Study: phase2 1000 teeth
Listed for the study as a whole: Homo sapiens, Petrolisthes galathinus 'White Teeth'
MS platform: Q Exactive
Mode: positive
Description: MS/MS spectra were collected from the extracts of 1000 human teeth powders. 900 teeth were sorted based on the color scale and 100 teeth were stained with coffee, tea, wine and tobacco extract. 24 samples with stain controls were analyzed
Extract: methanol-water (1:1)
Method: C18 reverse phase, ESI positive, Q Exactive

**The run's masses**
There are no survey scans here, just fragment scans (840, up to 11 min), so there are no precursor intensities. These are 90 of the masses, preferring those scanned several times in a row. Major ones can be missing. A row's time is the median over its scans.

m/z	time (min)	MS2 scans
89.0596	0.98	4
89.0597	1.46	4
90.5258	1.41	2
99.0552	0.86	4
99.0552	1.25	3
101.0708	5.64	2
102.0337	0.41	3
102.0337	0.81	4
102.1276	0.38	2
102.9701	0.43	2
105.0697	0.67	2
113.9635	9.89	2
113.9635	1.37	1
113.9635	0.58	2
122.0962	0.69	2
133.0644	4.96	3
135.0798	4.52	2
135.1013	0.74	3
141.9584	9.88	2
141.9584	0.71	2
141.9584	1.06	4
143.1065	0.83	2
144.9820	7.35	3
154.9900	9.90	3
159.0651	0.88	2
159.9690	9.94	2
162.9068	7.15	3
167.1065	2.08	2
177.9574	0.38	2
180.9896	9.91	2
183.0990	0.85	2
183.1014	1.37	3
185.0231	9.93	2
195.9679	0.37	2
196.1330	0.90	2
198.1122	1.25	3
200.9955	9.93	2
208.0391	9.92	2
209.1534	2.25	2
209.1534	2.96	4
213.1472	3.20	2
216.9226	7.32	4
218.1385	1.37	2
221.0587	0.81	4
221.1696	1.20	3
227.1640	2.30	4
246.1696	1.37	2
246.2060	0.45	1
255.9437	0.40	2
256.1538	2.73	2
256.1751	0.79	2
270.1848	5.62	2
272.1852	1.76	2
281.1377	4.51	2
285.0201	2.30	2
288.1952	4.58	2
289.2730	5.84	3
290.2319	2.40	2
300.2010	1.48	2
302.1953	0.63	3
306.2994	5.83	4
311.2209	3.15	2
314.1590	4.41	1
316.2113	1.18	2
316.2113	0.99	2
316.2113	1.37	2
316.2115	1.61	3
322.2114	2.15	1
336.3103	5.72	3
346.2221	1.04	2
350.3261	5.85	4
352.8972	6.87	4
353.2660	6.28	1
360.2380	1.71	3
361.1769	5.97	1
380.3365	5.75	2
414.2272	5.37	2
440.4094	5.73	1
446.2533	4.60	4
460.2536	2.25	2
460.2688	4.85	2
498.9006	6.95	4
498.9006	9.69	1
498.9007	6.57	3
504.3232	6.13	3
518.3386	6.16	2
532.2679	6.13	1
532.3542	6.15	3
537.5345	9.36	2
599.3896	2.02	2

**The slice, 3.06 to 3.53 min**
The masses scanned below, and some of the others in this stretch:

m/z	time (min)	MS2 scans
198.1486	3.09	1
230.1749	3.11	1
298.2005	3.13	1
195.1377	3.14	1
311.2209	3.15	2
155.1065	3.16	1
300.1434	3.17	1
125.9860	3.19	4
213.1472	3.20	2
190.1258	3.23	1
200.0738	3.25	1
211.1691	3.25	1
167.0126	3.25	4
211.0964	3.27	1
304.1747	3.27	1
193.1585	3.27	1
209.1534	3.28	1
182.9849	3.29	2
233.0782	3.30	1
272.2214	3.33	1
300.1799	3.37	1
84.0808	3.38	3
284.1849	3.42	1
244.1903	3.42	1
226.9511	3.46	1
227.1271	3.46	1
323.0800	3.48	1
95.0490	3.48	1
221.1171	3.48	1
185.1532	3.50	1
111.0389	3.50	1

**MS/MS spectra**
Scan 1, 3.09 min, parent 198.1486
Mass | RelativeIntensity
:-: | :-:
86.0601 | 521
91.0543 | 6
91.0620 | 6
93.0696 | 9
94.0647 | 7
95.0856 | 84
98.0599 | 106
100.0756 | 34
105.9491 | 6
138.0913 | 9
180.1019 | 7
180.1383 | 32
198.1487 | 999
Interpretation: Composition C11H20NO2+; not identified further. Confidence 1.00.
Annotated peaks: m/z 86.0601 C4H8NO+; m/z 95.0856 C7H11+; m/z 98.0599 C5H8NO+; m/z 100.0756 C5H10NO+ (loss of C6H10O); m/z 180.1383 C11H18NO+ (loss of H2O); m/z 198.1487 precursor

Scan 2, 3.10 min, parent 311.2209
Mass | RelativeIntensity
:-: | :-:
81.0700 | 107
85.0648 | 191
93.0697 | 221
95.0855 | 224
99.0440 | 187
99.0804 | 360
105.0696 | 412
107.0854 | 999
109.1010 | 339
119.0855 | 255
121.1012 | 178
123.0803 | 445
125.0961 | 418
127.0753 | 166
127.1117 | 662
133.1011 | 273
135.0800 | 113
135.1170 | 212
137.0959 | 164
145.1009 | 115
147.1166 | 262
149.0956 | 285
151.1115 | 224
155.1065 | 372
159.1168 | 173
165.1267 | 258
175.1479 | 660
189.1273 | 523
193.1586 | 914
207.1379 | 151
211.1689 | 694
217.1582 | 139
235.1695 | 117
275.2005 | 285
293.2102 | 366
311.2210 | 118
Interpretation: Composition C18H31O4+; not identified further. Confidence 1.00.
Annotated peaks: m/z 81.0700 C6H9+; m/z 85.0648 C5H9O+; m/z 93.0697 C7H9+; m/z 95.0855 C7H11+; m/z 99.0440 C5H7O2+; m/z 99.0804 C6H11O+; m/z 105.0696 C8H9+; m/z 107.0854 C8H11+; m/z 109.1010 C8H13+; m/z 119.0855 C9H11+; m/z 121.1012 C9H13+; m/z 123.0803 C8H11O+; m/z 125.0961 C8H13O+; m/z 127.0753 C7H11O2+; m/z 127.1117 C8H15O+; m/z 133.1011 C10H13+; m/z 135.0800 C9H11O+; m/z 135.1170 C10H15+; m/z 137.0959 C9H13O+; m/z 145.1009 C11H13+; m/z 147.1166 C11H15+; m/z 149.0956 C10H13O+; m/z 151.1115 C10H15O+; m/z 155.1065 C9H15O2+; m/z 159.1168 C12H15+; m/z 165.1267 C11H17O+; m/z 175.1479 C13H19+; m/z 193.1586 C13H21O+; m/z 207.1379 C13H19O2+; m/z 211.1689 C13H23O2+; m/z 217.1582 C15H21O+; m/z 235.1695 C15H23O2+ (loss of C3H8O2); m/z 275.2005 C18H27O2+ (loss of 2 H2O); m/z 293.2102 C18H29O3+ (loss of H2O); m/z 311.2210 precursor

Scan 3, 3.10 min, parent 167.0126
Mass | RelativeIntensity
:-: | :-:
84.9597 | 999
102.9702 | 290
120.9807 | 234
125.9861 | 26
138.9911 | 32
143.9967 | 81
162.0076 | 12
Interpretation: Likely inorganic or metal-containing ion. Confidence 0.80.

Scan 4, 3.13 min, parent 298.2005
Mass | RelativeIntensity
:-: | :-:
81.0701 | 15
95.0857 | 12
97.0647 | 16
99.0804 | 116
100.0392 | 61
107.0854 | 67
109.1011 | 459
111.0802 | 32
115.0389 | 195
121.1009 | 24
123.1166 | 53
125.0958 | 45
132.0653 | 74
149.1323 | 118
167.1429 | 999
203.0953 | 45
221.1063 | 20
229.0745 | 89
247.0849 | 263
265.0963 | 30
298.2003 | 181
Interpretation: Ion formula probably C16H28NO4+. Confidence 0.85.
Annotated peaks: m/z 99.0804 C6H11O+; m/z 100.0392 C4H6NO2+; m/z 107.0854 C8H11+; m/z 109.1011 C8H13+; m/z 115.0389 C5H7O3+; m/z 123.1166 C9H15+; m/z 125.0958 C8H13O+; m/z 132.0653 C5H10NO3+; m/z 149.1323 C11H17+; m/z 167.1429 C11H19O+; m/z 298.2003 precursor

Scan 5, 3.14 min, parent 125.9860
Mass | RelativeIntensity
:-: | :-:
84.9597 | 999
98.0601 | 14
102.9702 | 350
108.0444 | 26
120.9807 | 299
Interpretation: Reads as calcium adduct ion (CaC3H4NO2+). Confidence 0.65.

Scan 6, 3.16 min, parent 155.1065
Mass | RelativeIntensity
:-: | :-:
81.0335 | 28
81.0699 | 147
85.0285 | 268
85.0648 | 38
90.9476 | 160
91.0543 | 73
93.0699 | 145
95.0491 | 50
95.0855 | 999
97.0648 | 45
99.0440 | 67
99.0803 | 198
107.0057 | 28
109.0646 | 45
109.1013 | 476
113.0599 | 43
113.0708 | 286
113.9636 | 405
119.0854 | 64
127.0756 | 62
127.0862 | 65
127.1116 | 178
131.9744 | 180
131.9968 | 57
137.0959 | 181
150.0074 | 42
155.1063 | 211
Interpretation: Ion C9H15O2+, likely [M+H]+ of C9H14O2; structure open. Confidence 0.83.
Ranked candidates for C9H14O2 [M+H]+: 4-Oxo-2-nonenal, CCCCCC(=O)C=CC=O, p=0.06; 5-pentyl-3H-furan-2-one, CCCCCC1=CCC(=O)O1, p=0.06; 2-propan-2-ylcyclohexane-1,4-dione, CC(C)C1CC(=O)CCC1=O, p=0.03; not listed, p=0.85
Annotated peaks: m/z 81.0699 C6H9+ (loss of C3H6O2); m/z 85.0285 C4H5O2+ (loss of C5H10); m/z 91.0543 C7H7+; m/z 93.0699 C7H9+ (loss of C2H6O2); m/z 95.0491 C6H7O+ (loss of C3H8O); m/z 95.0855 C7H11+ (loss of C2H4O2); m/z 97.0648 C6H9O+ (loss of C3H6O); m/z 99.0440 C5H7O2+ (loss of C4H8); m/z 99.0803 C6H11O+ (loss of C3H4O); m/z 109.0646 C7H9O+ (loss of C2H6O); m/z 109.1013 C8H13+ (loss of CH2O2); m/z 113.0599 C6H9O2+ (loss of C3H6); m/z 119.0854 C9H11+ (loss of 2 H2O); m/z 127.0756 C7H11O2+ (loss of C2H4); m/z 127.1116 C8H15O+ (loss of CO); m/z 137.0959 C9H13O+ (loss of H2O); m/z 155.1063 precursor

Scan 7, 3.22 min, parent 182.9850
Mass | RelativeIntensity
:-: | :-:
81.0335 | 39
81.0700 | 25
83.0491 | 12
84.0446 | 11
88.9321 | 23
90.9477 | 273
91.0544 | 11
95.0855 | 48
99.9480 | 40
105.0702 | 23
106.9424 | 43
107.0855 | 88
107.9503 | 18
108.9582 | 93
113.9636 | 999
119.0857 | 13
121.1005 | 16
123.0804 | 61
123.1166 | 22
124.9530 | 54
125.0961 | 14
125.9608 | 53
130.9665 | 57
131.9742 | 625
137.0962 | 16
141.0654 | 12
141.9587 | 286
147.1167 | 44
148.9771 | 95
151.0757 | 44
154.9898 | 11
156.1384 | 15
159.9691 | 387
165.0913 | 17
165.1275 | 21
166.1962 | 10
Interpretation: Likely inorganic or metal-containing ion. Confidence 0.80.

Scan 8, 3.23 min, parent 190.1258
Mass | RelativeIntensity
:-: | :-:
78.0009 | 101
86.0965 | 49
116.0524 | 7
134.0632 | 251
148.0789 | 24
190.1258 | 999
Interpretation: Ion C9H20NOS+, likely [M+H]+ of C9H19NOS; structure open. Confidence 0.87.
Annotated peaks: m/z 78.0009 CH4NOS+; m/z 86.0965 C5H12N+; m/z 134.0632 C5H12NOS+ (loss of C4H8); m/z 148.0789 C6H14NOS+ (loss of C3H6); m/z 190.1258 precursor

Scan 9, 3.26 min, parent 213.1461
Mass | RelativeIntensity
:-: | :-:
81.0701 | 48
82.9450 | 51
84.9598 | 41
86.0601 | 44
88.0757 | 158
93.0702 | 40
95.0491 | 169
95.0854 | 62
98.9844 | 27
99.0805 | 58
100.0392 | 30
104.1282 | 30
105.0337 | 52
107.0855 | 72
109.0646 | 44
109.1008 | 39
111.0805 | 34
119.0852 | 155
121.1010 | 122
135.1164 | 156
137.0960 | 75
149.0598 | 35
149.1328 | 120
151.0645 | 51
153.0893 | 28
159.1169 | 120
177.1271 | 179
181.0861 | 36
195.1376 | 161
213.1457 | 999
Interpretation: Unknown.

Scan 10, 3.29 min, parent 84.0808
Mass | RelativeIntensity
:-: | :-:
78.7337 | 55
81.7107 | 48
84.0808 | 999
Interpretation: Ion formula probably C5H10N+. This scan alone may not settle the call.

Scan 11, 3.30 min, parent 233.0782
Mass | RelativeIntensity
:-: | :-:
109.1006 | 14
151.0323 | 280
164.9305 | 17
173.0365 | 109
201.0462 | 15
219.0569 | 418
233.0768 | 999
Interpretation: Composition C11H14NaO4+; not identified further. This ion alone may not settle the call.

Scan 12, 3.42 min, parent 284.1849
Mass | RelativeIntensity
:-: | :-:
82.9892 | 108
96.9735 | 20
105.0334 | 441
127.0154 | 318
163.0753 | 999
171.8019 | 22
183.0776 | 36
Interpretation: Ion formula probably C15H26NO4+. Much of the strong signal is not assigned to this ion.

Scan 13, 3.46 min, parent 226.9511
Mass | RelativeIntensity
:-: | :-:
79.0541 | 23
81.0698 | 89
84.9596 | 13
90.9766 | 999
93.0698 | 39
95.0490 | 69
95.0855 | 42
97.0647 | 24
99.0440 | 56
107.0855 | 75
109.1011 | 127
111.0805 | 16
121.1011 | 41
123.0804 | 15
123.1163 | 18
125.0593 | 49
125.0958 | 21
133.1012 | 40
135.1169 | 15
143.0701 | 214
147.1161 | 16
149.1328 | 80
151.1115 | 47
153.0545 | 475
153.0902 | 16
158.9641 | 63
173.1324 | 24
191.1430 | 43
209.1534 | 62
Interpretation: Likely salt cluster ion. This scan alone may not settle the call. Confidence 0.95.

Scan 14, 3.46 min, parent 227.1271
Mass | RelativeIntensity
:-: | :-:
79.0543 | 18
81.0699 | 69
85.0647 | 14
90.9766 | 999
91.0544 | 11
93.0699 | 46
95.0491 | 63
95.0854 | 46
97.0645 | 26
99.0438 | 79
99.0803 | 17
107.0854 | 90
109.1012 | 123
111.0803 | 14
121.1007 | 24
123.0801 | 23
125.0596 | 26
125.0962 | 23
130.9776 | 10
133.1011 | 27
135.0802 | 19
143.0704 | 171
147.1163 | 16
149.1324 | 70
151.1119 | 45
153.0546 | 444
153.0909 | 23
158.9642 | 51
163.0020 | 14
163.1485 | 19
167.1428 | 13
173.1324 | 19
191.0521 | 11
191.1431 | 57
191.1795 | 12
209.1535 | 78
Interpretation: Ion formula probably C12H19O4+. Much of the strong signal is not assigned to this ion.

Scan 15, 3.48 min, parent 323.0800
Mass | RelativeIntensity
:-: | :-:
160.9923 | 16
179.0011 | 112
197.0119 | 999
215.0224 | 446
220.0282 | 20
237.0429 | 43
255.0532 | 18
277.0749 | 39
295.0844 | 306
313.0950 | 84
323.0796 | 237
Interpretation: Likely metal adduct ion. Confidence 0.71.

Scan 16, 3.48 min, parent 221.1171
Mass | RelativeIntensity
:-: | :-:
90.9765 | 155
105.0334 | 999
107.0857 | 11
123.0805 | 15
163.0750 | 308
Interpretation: Ion C13H17O3+, likely [M+H]+ of C13H16O3; structure open. Confidence 0.85.
Annotated peaks: m/z 105.0334 C7H5O+; m/z 163.0750 C10H11O2+ (loss of C3H6O)

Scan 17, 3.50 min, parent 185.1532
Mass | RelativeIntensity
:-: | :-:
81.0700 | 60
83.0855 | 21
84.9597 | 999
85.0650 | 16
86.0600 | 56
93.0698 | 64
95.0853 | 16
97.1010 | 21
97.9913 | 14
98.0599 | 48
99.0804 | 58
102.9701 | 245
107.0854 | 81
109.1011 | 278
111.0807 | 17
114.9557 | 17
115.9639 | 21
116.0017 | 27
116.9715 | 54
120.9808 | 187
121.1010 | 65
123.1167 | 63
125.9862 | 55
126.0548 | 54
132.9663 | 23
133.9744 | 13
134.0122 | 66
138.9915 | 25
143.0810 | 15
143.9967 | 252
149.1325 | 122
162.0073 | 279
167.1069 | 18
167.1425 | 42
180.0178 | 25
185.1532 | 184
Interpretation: Ion C11H21O2+, likely [M+H]+ of C11H20O2; structure open. Much of the strong signal is not assigned to this ion.

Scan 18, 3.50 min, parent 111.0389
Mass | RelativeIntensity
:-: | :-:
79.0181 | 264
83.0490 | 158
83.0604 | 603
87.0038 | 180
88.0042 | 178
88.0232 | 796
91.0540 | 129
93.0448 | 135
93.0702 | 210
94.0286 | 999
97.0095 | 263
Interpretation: Unknown.

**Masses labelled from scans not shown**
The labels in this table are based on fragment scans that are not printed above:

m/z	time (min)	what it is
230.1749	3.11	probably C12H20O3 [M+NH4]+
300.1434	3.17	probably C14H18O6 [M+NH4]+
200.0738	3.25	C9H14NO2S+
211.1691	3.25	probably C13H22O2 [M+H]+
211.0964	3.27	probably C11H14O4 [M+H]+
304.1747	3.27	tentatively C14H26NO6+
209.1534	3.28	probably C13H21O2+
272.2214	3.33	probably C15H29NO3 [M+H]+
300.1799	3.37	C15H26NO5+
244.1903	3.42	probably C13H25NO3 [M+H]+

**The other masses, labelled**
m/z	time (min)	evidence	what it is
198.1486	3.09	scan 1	C11H20NO2+
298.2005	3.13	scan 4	tentatively C16H28NO4+
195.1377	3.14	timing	probably [M+H-H2O]+ of the molecule that gives 230.1749 (C12H20O3)
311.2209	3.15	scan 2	C18H31O4+
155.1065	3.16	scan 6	probably C9H14O2 [M+H]+
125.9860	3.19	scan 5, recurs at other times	probably a calcium adduct ion (perhaps background, or a peak's tail)
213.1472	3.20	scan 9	unassigned
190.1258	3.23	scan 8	probably C9H19NOS [M+H]+
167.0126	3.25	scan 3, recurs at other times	probably an inorganic or metal-containing ion (perhaps background, or a peak's tail)
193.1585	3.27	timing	probably [M+H-H2O]+ of the molecule that gives 211.1691 (C13H22O2)
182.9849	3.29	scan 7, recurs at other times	probably an inorganic or metal-containing ion (perhaps background, or a peak's tail)
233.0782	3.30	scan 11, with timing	probably [M+Na]+ of the molecule that gives 211.0964 (C11H14O4)
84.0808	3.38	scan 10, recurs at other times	tentatively C5H10N+ (perhaps background, or a peak's tail)
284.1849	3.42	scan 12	tentatively C15H26NO4+ (the spectrum may be mixed)
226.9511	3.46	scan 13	probably a salt cluster ion
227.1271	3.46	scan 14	tentatively C12H19O4+ (the spectrum may be mixed)
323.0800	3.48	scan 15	probably a metal adduct ion
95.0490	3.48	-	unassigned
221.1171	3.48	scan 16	probably C13H16O3 [M+H]+
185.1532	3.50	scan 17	probably C11H20O2 [M+H]+ (the spectrum may be mixed)
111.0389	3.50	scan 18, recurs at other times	unassigned (perhaps background, or a peak's tail)

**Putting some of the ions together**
- At 3.11 min, 2 masses probably come from one molecule, C12H20O3: 230.1749 [M+NH4]+ and 195.1377 [M+H-H2O]+.
- At 3.25 min, 2 masses probably come from one molecule, C13H22O2: 211.1691 [M+H]+ and 193.1585 [M+H-H2O]+.
- At 3.27 min, 2 masses probably come from one molecule, C11H14O4: 211.0964 [M+H]+ and 233.0782 [M+Na]+.